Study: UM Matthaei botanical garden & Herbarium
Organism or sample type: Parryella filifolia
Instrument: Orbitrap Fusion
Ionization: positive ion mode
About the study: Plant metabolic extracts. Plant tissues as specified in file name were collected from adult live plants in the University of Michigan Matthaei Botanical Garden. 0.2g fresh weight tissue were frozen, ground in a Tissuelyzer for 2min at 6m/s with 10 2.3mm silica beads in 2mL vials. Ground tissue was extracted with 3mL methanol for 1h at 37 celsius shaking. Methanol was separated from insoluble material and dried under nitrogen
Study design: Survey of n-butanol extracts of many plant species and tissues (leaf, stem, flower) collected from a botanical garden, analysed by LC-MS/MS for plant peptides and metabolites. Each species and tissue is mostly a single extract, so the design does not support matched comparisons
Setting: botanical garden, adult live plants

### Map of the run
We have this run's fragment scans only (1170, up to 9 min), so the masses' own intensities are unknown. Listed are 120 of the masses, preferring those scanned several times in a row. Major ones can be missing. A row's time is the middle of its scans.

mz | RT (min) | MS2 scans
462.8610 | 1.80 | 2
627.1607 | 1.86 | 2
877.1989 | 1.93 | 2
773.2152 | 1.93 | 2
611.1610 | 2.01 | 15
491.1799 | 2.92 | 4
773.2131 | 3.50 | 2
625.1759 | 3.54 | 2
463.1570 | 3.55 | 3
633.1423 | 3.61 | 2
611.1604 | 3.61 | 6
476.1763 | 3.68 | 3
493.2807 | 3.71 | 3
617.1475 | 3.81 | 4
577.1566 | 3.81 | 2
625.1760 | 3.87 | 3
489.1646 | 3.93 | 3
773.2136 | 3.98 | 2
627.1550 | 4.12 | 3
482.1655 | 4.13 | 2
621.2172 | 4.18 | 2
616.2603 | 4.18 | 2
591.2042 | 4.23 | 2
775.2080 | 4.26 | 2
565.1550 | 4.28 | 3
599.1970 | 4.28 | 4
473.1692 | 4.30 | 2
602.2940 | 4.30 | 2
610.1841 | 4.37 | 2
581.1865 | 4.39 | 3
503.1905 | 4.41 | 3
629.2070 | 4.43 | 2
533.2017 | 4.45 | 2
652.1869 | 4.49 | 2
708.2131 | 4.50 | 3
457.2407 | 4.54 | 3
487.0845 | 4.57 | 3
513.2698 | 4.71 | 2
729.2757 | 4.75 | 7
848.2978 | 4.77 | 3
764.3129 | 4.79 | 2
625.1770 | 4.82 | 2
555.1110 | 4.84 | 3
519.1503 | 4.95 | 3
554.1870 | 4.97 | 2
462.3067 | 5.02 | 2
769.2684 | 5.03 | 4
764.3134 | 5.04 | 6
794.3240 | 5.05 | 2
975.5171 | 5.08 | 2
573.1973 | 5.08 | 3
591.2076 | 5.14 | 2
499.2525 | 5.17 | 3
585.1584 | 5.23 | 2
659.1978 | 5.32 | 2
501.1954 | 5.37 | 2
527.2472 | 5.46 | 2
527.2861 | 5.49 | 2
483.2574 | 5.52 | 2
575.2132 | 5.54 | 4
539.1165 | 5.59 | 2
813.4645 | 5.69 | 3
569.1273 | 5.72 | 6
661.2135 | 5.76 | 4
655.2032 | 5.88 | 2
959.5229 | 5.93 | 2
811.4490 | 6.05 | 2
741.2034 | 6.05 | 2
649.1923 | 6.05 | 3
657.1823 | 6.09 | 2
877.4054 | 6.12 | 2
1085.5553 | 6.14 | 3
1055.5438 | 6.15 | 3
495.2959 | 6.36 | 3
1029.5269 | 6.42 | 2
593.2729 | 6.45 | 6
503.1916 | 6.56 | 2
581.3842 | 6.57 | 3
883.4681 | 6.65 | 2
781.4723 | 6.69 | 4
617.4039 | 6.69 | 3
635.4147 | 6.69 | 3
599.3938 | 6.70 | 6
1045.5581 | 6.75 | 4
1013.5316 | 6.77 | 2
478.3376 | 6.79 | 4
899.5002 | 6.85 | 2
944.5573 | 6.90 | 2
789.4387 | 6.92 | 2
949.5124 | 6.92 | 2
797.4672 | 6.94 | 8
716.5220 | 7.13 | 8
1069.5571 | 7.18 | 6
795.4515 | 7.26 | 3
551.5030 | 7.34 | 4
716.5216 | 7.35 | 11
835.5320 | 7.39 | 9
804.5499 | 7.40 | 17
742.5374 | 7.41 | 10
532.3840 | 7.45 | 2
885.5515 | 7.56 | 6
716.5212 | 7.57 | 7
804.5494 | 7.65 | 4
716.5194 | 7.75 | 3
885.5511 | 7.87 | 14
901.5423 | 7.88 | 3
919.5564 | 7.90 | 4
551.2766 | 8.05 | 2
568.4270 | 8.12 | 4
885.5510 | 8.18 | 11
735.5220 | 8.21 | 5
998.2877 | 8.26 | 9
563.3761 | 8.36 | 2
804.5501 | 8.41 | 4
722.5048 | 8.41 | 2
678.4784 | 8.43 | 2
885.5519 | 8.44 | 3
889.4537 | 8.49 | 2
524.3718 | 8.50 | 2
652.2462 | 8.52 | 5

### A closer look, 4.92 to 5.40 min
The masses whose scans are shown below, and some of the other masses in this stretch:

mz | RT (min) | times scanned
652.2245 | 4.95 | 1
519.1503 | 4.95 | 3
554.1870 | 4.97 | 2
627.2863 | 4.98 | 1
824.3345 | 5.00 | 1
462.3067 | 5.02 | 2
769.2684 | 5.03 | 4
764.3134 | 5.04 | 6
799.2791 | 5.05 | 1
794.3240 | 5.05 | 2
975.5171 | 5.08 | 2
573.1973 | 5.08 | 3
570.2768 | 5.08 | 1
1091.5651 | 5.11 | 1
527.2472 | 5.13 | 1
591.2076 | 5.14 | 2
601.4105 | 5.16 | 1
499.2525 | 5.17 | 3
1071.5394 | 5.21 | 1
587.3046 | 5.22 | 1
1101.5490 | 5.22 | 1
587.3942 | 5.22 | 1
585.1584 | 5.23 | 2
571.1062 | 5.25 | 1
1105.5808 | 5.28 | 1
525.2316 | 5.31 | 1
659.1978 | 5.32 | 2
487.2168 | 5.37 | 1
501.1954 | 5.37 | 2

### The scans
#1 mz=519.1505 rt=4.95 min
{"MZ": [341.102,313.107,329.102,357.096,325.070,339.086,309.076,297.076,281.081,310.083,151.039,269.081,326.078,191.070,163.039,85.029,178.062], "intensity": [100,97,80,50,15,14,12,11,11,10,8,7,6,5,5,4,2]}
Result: Composition C25H27O12+; not identified further. Estimated probability 0.92.
Peak formulas, by exact mass: 85.029 C4H5O2+ | 151.039 C8H7O3+ | 163.039 C9H7O3+ | 191.070 C11H11O3+ | 269.081 C16H13O4+ | 281.081 C17H13O4+ | 297.076 C17H13O5+ | 309.076 C18H13O5+ | 313.107 C18H17O5+ | 325.070 C18H13O6+ | 329.102 C18H17O6+ | 339.086 C19H15O6+ | 341.102 C19H17O6+ | 357.096 C19H17O7+

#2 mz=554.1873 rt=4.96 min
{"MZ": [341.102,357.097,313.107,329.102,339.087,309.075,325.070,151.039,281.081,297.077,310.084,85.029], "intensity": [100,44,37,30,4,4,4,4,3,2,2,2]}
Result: Best ion formula, uncertain: C25H32NO13+. Estimated probability 0.68.
Peak formulas, by exact mass: 313.107 C18H17O5+ | 329.102 C18H17O6+ | 341.102 C19H17O6+ | 357.097 C19H17O7+

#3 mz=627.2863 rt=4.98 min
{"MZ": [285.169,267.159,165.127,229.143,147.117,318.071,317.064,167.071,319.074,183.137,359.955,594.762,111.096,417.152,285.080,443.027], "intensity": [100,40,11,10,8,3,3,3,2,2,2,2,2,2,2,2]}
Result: Composition C27H47O16+; not identified further. Estimated probability 0.96.
Peak formulas, by exact mass: 147.117 C11H15+ | 165.127 C11H17O+ | 229.143 C12H21O4+ | 267.159 C15H23O4+ | 285.169 C15H25O5+

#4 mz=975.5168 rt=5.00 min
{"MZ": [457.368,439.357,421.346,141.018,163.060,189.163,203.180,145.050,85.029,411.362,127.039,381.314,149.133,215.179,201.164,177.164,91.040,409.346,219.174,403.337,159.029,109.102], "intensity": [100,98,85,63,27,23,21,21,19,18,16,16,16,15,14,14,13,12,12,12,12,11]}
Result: Likely formula C48H78O20 ([M+H]+, ion C48H79O20+). Estimated probability 0.93.
Peak formulas, by exact mass: 85.029 C4H5O2+ | 91.040 C3H7O3+ | 109.102 C8H13+ | 127.039 C6H7O3+ | 141.018 C6H5O4+ | 145.050 C6H9O4+ | 149.133 C11H17+ | 159.029 C6H7O5+ | 163.060 C6H11O5+ | 177.164 C13H21+ | 189.163 C14H21+ | 201.164 C15H21+ | 203.180 C15H23+ | 215.179 C16H23+ | 219.174 C15H23O+ | 381.314 C27H41O+ | 403.337 C30H43+ | 409.346 C29H45O+ | 411.362 C29H47O+ | 421.346 C30H45O+ | 439.357 C30H47O2+ | 457.368 C30H49O3+

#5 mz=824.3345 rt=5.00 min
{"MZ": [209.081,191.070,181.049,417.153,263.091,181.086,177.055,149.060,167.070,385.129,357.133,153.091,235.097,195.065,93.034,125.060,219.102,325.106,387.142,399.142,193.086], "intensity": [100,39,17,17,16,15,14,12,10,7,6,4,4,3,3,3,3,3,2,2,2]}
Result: Likely formula C39H50O18 ([M+NH4]+, ion C39H54NO18+). Estimated probability 0.98. Class: Lignan glycosides.
Peak formulas, by exact mass: 149.060 C9H9O2+ | 153.091 C9H13O2+ | 167.070 C9H11O3+ | 177.055 C10H9O3+ | 181.049 C9H9O4+ | 181.086 C10H13O3+ | 191.070 C11H11O3+ | 209.081 C11H13O4+ | 263.091 C14H15O5+ | 357.133 C20H21O6+ | 385.129 C21H21O7+ | 417.153 C22H25O8+
Candidates for C39H50O18 [M+NH4]+, with the chance of each: COc1cc(C2OCC3C(c4cc(OC)c(OC(CO)C(O)c5cc(OC)c(OC6OC(CO)C(O)C(O)C6O)c(OC)c5)c(OC)c4)OCC23)cc(OC)c1O 0.09 | COc1cc(C(O)C(CO)Oc2c(OC)cc(C3OCC4C(c5cc(OC)c(OC6OC(CO)C(O)C(O)C6O)c(OC)c5)OCC34)cc2OC)cc(OC)c1O 0.07 | other 0.84

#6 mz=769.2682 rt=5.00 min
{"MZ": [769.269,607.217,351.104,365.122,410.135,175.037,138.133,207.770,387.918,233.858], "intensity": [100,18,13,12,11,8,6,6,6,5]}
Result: Likely formula C37H46O16 ([M+Na]+, ion C37H46NaO16+). Estimated probability 0.94.
Peak formulas, by exact mass: 175.037 C8H8NaO3+ | 607.217 C31H36NaO11+ | 769.269 precursor
Candidates for C37H46O16 [M+Na]+, with the chance of each: COc1cc(C2OCC3C(c4cc(OC)c(OC(CO)C(O)c5ccc(OC6OC(CO)C(O)C(O)C6O)c(OC)c5)c(OC)c4)OCC23)ccc1O (in silico) 0.14 | COc1cc(C2OC(c3cc(OC)c(OC(CO)C(O)c4ccc(OC5OC(CO)C(O)C(O)C5O)c(OC)c4)c(OC)c3)C3COCC23)ccc1O 0.04 | other 0.82

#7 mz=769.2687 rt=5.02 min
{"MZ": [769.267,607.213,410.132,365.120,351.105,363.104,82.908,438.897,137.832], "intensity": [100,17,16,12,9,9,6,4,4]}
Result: Likely formula C37H46O16 ([M+Na]+, ion C37H46NaO16+). Estimated probability 0.95.
Peak formulas, by exact mass: 351.105 C15H20NaO8+ | 365.120 C16H22NaO8+ | 410.132 C30H18O2+• | 607.213 C31H36NaO11+ | 769.267 precursor
Candidates for C37H46O16 [M+Na]+, with the chance of each: COc1cc(C2OCC3C(c4cc(OC)c(OC(CO)C(O)c5ccc(OC6OC(CO)C(O)C(O)C6O)c(OC)c5)c(OC)c4)OCC23)ccc1O (in silico) 0.14 | COc1cc(C2OC(c3cc(OC)c(OC(CO)C(O)c4ccc(OC5OC(CO)C(O)C(O)C5O)c(OC)c4)c(OC)c3)C3COCC23)ccc1O 0.04 | other 0.82

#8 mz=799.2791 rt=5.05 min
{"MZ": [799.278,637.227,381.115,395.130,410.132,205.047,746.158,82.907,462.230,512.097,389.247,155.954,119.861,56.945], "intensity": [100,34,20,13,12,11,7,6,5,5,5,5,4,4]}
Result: Likely formula C38H48O17 ([M+Na]+, ion C38H48NaO17+). Estimated probability 0.95.
Peak formulas, by exact mass: 205.047 C9H10NaO4+ | 381.115 C16H22NaO9+ | 410.132 C30H18O2+• | 637.227 C32H38NaO12+ | 799.278 precursor
Candidates for C38H48O17 [M+Na]+, with the chance of each: COc1cc(C2Oc3c(OC)cc(C=CCO)cc3C2CO)cc(OC)c1OC(CO)C(O)c1cc(OC)c(OC2OC(CO)C(O)C(O)C2O)c(OC)c1 (in silico) 0.06 | COc1cc(C2OCC3C(c4cc(OC)c(OC(CO)C(O)c5cc(OC)c(OC6OC(CO)C(O)C(O)C6O)c(OC)c5)c(OC)c4)OCC23)ccc1O (in silico) 0.05 | other 0.89

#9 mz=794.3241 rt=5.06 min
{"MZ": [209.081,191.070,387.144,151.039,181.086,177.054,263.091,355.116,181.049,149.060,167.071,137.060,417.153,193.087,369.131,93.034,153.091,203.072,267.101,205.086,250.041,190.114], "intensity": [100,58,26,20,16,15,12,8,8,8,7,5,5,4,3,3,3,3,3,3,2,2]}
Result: Appears at about the same time as scan 8, and together they fit one molecule, C38H48O17, as [M+Na]+ there and [M+NH4]+ here. [M+NH4]+ of C38H48O17; a weak lead is COc1cc(C(O)C(CO)Oc2c(OC)cc(C3OC(c4cc(OC)c(O)c(OC)c4)C4COCC34)cc2OC)ccc1OC1OC(CO)C(O)C(O)C1O or something close to it. Estimated probability 0.52. Class: Lignan glycosides.
Peak formulas, by exact mass: 137.060 C8H9O2+ | 149.060 C9H9O2+ | 151.039 C8H7O3+ | 167.071 C9H11O3+ | 177.054 C10H9O3+ | 181.049 C9H9O4+ | 181.086 C10H13O3+ | 191.070 C11H11O3+ | 209.081 C11H13O4+ | 263.091 C14H15O5+ | 387.144 C21H23O7+ | 417.153 C22H25O8+

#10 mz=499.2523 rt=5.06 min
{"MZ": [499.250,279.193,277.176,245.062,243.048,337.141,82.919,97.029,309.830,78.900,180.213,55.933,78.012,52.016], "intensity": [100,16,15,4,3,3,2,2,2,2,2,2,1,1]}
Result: Best ion formula, uncertain: C23H40NaO10+. May be an in-source fragment. Estimated probability 0.63.
Peak formulas, by exact mass: 97.029 C5H5O2+ | 243.048 C8H12NaO7+ | 245.062 C8H14NaO7+ | 279.193 C15H28NaO3+ | 499.250 precursor

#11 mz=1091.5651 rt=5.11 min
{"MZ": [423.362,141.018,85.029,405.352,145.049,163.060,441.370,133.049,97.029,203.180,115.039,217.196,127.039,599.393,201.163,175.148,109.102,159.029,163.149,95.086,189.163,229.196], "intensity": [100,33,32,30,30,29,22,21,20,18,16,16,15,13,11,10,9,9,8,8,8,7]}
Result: CC1(C)CC2C3=CCC4C5(C)CCC(OC6OC(C(=O)O)C(O)C(O)C6OC6OC(CO)C(O)C(O)C6OC6OC(CO)C(O)C(O)C6O)C(C)(CO)C5CCC4(C)C3(C)CCC2(C)CC1OC1OCC(O)C(O)C1O or a close isomer (C53H86O23, [M+H]+). Estimated probability 0.91.
Peak formulas, by exact mass: 85.029 C4H5O2+ | 95.086 C7H11+ | 97.029 C5H5O2+ | 109.102 C8H13+ | 115.039 C5H7O3+ | 127.039 C6H7O3+ | 133.049 C5H9O4+ | 141.018 C6H5O4+ | 145.049 C6H9O4+ | 159.029 C6H7O5+ | 163.060 C6H11O5+ | 163.149 C12H19+ | 175.148 C13H19+ | 189.163 C14H21+ | 201.163 C15H21+ | 203.180 C15H23+ | 217.196 C16H25+ | 229.196 C17H25+ | 405.352 C30H45+ | 423.362 C30H47O+

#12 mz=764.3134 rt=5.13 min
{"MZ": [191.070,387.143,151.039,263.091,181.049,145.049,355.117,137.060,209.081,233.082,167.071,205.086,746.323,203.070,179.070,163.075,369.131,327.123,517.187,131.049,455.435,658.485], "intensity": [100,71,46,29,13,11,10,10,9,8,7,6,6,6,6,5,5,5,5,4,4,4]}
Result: Appears at about the same time as scan 6, and together they fit one molecule, C37H46O16, as [M+Na]+ there and [M+NH4]+ here. [M+NH4]+ of C37H46O16; a weak lead is COc1cc(C2OC(c3cc(OC)c(OC(CO)C(O)c4ccc(OC5OC(CO)C(O)C(O)C5O)c(OC)c4)c(OC)c3)C3COCC23)ccc1O or something close to it. Estimated probability 0.52. Class: Lignan glycosides.
Peak formulas, by exact mass: 131.049 C9H7O+ | 137.060 C8H9O2+ | 145.049 C6H9O4+ | 151.039 C8H7O3+ | 163.075 C10H11O2+ | 167.071 C9H11O3+ | 179.070 C10H11O3+ | 181.049 C9H9O4+ | 191.070 C11H11O3+ | 203.070 C12H11O3+ | 205.086 C12H13O3+ | 209.081 C11H13O4+ | 233.082 C13H13O4+ | 263.091 C14H15O5+ | 327.123 C19H19O5+ | 355.117 C20H19O6+ | 387.143 C21H23O7+

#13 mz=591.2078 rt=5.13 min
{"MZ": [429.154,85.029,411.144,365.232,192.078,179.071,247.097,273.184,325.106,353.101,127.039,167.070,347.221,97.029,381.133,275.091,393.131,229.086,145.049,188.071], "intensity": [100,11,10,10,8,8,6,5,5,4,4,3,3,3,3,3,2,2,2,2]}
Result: Composition C29H35O13+; not identified further. Estimated probability 1.00.
Peak formulas, by exact mass: 85.029 C4H5O2+ | 179.071 C10H11O3+ | 247.097 C14H15O4+ | 273.184 C18H25O2+ | 325.106 C19H17O5+ | 353.101 C20H17O6+ | 411.144 C23H23O7+ | 429.154 C23H25O8+

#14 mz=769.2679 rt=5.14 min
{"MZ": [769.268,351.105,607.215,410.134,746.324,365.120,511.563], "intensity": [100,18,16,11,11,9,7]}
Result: Appears at about the same time as scan 12, and together they fit one molecule, C37H46O16, as [M+NH4]+ there and [M+Na]+ here. [M+Na]+ of C37H46O16; a weak lead is COc1cc(C2OC(c3cc(OC)c(OC(CO)C(O)c4ccc(OC5OC(CO)C(O)C(O)C5O)c(OC)c4)c(OC)c3)C3COCC23)ccc1O or something close to it. Estimated probability 0.51.
Peak formulas, by exact mass: 351.105 C15H20NaO8+ | 365.120 C16H22NaO8+ | 410.134 C21H23NaO7+• | 607.215 C31H36NaO11+ | 769.268 precursor

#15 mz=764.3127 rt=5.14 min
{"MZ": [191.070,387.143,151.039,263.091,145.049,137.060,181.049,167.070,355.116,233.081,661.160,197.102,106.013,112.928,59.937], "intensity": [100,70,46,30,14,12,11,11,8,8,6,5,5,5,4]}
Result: Elutes with scan 6, and together they fit one molecule, C37H46O16, as [M+Na]+ there and [M+NH4]+ here. [M+NH4]+ of C37H46O16; a weak lead is COc1cc(C2OC(c3cc(OC)c(OC(CO)C(O)c4ccc(OC5OC(CO)C(O)C(O)C5O)c(OC)c4)c(OC)c3)C3COCC23)ccc1O or something close to it. Estimated probability 0.52. Class: Lignan glycosides.
Peak formulas, by exact mass: 137.060 C8H9O2+ | 145.049 C6H9O4+ | 151.039 C8H7O3+ | 167.070 C9H11O3+ | 181.049 C9H9O4+ | 191.070 C11H11O3+ | 197.102 C7H17O6+ | 233.081 C13H13O4+ | 263.091 C14H15O5+ | 355.116 C20H19O6+ | 387.143 C21H23O7+

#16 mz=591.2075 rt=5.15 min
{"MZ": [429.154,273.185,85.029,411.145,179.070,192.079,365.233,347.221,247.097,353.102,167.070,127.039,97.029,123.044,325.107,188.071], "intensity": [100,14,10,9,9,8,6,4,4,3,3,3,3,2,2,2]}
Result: Likely formula C29H34O13 ([M+H]+, ion C29H35O13+). Estimated probability 0.99.
Peak formulas, by exact mass: 85.029 C4H5O2+ | 179.070 C10H11O3+ | 273.185 C18H25O2+ | 411.145 C23H23O7+ | 429.154 C23H25O8+

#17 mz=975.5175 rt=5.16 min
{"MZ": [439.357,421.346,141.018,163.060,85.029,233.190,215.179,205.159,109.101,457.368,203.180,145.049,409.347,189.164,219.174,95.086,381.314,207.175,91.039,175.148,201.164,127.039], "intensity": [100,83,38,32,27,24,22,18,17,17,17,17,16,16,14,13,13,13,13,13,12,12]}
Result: Likely formula C48H78O20 ([M+H]+, ion C48H79O20+). Estimated probability 0.91.
Peak formulas, by exact mass: 85.029 C4H5O2+ | 91.039 C3H7O3+ | 95.086 C7H11+ | 109.101 C8H13+ | 127.039 C6H7O3+ | 141.018 C6H5O4+ | 145.049 C6H9O4+ | 163.060 C6H11O5+ | 175.148 C13H19+ | 189.164 C14H21+ | 201.164 C15H21+ | 203.180 C15H23+ | 205.159 C14H21O+ | 207.175 C14H23O+ | 215.179 C16H23+ | 219.174 C15H23O+ | 233.190 C16H25O+ | 381.314 C27H41O+ | 409.347 C29H45O+ | 421.346 C30H45O+ | 439.357 C30H47O2+ | 457.368 C30H49O3+

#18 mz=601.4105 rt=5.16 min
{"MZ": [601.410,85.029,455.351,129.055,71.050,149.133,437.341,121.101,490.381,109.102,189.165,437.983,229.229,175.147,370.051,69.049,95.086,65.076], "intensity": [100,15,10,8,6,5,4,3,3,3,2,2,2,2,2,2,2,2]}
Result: Best ion formula, uncertain: C36H57O7+. Estimated probability 0.80.
Peak formulas, by exact mass: 71.050 C4H7O+ | 85.029 C4H5O2+ | 95.086 C7H11+ | 109.102 C8H13+ | 121.101 C9H13+ | 129.055 C6H9O3+ | 149.133 C11H17+ | 189.165 C14H21+ | 437.341 C30H45O2+ | 455.351 C30H47O3+ | 490.381 C34H50O2+• | 601.410 precursor

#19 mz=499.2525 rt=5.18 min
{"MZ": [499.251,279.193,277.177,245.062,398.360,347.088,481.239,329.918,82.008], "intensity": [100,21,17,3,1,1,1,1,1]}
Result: Tentative formulas, best first: C23H40NaO10+, score 0.13.

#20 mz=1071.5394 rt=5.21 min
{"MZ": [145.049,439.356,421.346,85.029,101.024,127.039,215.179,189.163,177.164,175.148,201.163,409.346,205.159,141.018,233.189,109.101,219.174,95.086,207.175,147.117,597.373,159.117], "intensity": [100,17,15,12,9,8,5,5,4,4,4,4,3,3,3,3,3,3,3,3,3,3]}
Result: Best ion formula, uncertain: C53H83O22+. Estimated probability 0.73.
Peak formulas, by exact mass: 85.029 C4H5O2+ | 101.024 C4H5O3+ | 127.039 C6H7O3+ | 145.049 C6H9O4+ | 175.148 C13H19+ | 177.164 C13H21+ | 189.163 C14H21+ | 215.179 C16H23+ | 421.346 C30H45O+ | 439.356 C30H47O2+

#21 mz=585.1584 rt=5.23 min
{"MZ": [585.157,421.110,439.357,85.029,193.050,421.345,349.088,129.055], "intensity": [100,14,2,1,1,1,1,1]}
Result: Likely formula C27H30O13 ([M+Na]+, ion C27H30NaO13+). Estimated probability 0.85.
Peak formulas, by exact mass: 85.029 C4H5O2+ | 129.055 C6H9O3+ | 193.050 C10H9O4+ | 349.088 C24H13O3+ | 421.110 C18H22NaO10+ | 585.157 precursor

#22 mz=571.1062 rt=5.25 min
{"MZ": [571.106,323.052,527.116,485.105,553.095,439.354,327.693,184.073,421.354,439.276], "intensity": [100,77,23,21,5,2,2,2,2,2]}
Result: [M+Na]+ of C25H24O14; a weak lead is COc1c(OC2OC(COC(=O)CC(=O)O)C(O)C(O)C2O)cc2oc(-c3ccc(O)cc3)cc(=O)c2c1O or something close to it. Estimated probability 0.50.
Peak formulas, by exact mass: 323.052 C16H12NaO6+ | 485.105 C22H22NaO11+ loss of C3H2O3 | 527.116 C24H24NaO12+ loss of CO2 | 553.095 C25H22NaO13+ loss of H2O | 571.106 precursor

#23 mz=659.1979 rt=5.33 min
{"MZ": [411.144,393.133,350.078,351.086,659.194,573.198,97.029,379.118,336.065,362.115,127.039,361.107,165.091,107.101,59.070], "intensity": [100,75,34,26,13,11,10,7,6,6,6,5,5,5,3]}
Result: Likely formula C32H34O15 ([M+H]+, ion C32H35O15+). Estimated probability 0.92.
Peak formulas, by exact mass: 97.029 C5H5O2+ | 127.039 C6H7O3+ | 165.091 C10H13O2+ | 350.078 C20H14O6+• | 351.086 C20H15O6+ | 361.107 C22H17O5+ | 379.118 C22H19O6+ | 393.133 C23H21O6+ | 411.144 C23H23O7+ | 573.198 C29H33O12+ loss of C3H2O3 | 659.194 precursor

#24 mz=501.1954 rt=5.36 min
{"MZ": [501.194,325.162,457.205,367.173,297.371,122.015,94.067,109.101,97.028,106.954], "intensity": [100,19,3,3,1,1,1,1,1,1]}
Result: Best ion formula, uncertain: C21H34NaO12+. This scan alone may not settle the call. Estimated probability 0.73.
Peak formulas, by exact mass: 97.028 C5H5O2+ | 109.101 C8H13+ | 325.162 C15H26NaO6+ | 367.173 C17H28NaO7+ | 457.205 C20H34NaO10+ loss of CO2 | 501.194 precursor

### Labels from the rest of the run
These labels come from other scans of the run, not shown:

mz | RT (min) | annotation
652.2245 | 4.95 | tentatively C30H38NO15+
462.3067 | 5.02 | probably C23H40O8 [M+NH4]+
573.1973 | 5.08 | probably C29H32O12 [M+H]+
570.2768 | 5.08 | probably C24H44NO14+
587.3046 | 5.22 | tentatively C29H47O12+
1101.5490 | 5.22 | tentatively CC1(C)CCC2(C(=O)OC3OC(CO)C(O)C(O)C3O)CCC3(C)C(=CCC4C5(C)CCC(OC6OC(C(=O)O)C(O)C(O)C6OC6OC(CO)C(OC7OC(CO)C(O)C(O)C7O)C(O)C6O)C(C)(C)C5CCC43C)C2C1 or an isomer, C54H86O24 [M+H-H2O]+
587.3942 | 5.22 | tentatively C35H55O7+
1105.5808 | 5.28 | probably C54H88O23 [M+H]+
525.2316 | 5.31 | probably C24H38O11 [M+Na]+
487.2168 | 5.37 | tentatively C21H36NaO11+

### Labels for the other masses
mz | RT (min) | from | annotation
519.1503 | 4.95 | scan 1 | C25H27O12+
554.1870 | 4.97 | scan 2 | tentatively C25H32NO13+
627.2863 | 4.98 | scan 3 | C27H47O16+
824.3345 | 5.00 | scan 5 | probably C39H50O18 [M+NH4]+
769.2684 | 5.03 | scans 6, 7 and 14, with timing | probably [M+Na]+ of the molecule that gives 764.3134 (C37H46O16)
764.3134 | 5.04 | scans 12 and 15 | tentatively COc1cc(C2OC(c3cc(OC)c(OC(CO)C(O)c4ccc(OC5OC(CO)C(O)C(O)C5O)c(OC)c4)c(OC)c3)C3COCC23)ccc1O or an isomer, C37H46O16 [M+NH4]+
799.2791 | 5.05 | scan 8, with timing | probably [M+Na]+ of the molecule that gives 794.3240 (C38H48O17)
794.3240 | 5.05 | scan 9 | tentatively COc1cc(C(O)C(CO)Oc2c(OC)cc(C3OC(c4cc(OC)c(O)c(OC)c4)C4COCC34)cc2OC)ccc1OC1OC(CO)C(O)C(O)C1O or an isomer, C38H48O17 [M+NH4]+
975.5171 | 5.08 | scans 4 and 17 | probably C48H78O20 [M+H]+
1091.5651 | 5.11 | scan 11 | CC1(C)CC2C3=CCC4C5(C)CCC(OC6OC(C(=O)O)C(O)C(O)C6OC6OC(CO)C(O)C(O)C6OC6OC(CO)C(O)C(O)C6O)C(C)(CO)C5CCC4(C)C3(C)CCC2(C)CC1OC1OCC(O)C(O)C1O or an isomer, C53H86O23 [M+H]+
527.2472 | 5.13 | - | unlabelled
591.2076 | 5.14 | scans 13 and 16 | probably C29H34O13 [M+H]+
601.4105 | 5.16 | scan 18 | tentatively C36H57O7+
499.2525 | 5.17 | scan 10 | tentatively C23H40NaO10+
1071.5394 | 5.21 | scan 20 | tentatively C53H83O22+
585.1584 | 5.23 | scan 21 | probably C27H30O13 [M+Na]+
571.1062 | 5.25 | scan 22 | tentatively COc1c(OC2OC(COC(=O)CC(=O)O)C(O)C(O)C2O)cc2oc(-c3ccc(O)cc3)cc(=O)c2c1O or an isomer, C25H24O14 [M+Na]+
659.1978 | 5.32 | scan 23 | probably C32H34O15 [M+H]+
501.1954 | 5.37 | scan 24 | tentatively C21H34NaO12+

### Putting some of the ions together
- At 5.04 min, 2 masses probably come from one molecule, tentatively COc1cc(C2OC(c3cc(OC)c(OC(CO)C(O)c4ccc(OC5OC(CO)C(O)C(O)C5O)c(OC)c4)c(OC)c3)C3COCC23)ccc1O or an isomer (C37H46O16): 764.3134 [M+NH4]+ and 769.2684 [M+Na]+.
- At 5.05 min, 2 masses probably come from one molecule, tentatively COc1cc(C(O)C(CO)Oc2c(OC)cc(C3OC(c4cc(OC)c(O)c(OC)c4)C4COCC34)cc2OC)ccc1OC1OC(CO)C(O)C(O)C1O or an isomer (C38H48O17): 794.3240 [M+NH4]+ and 799.2791 [M+Na]+.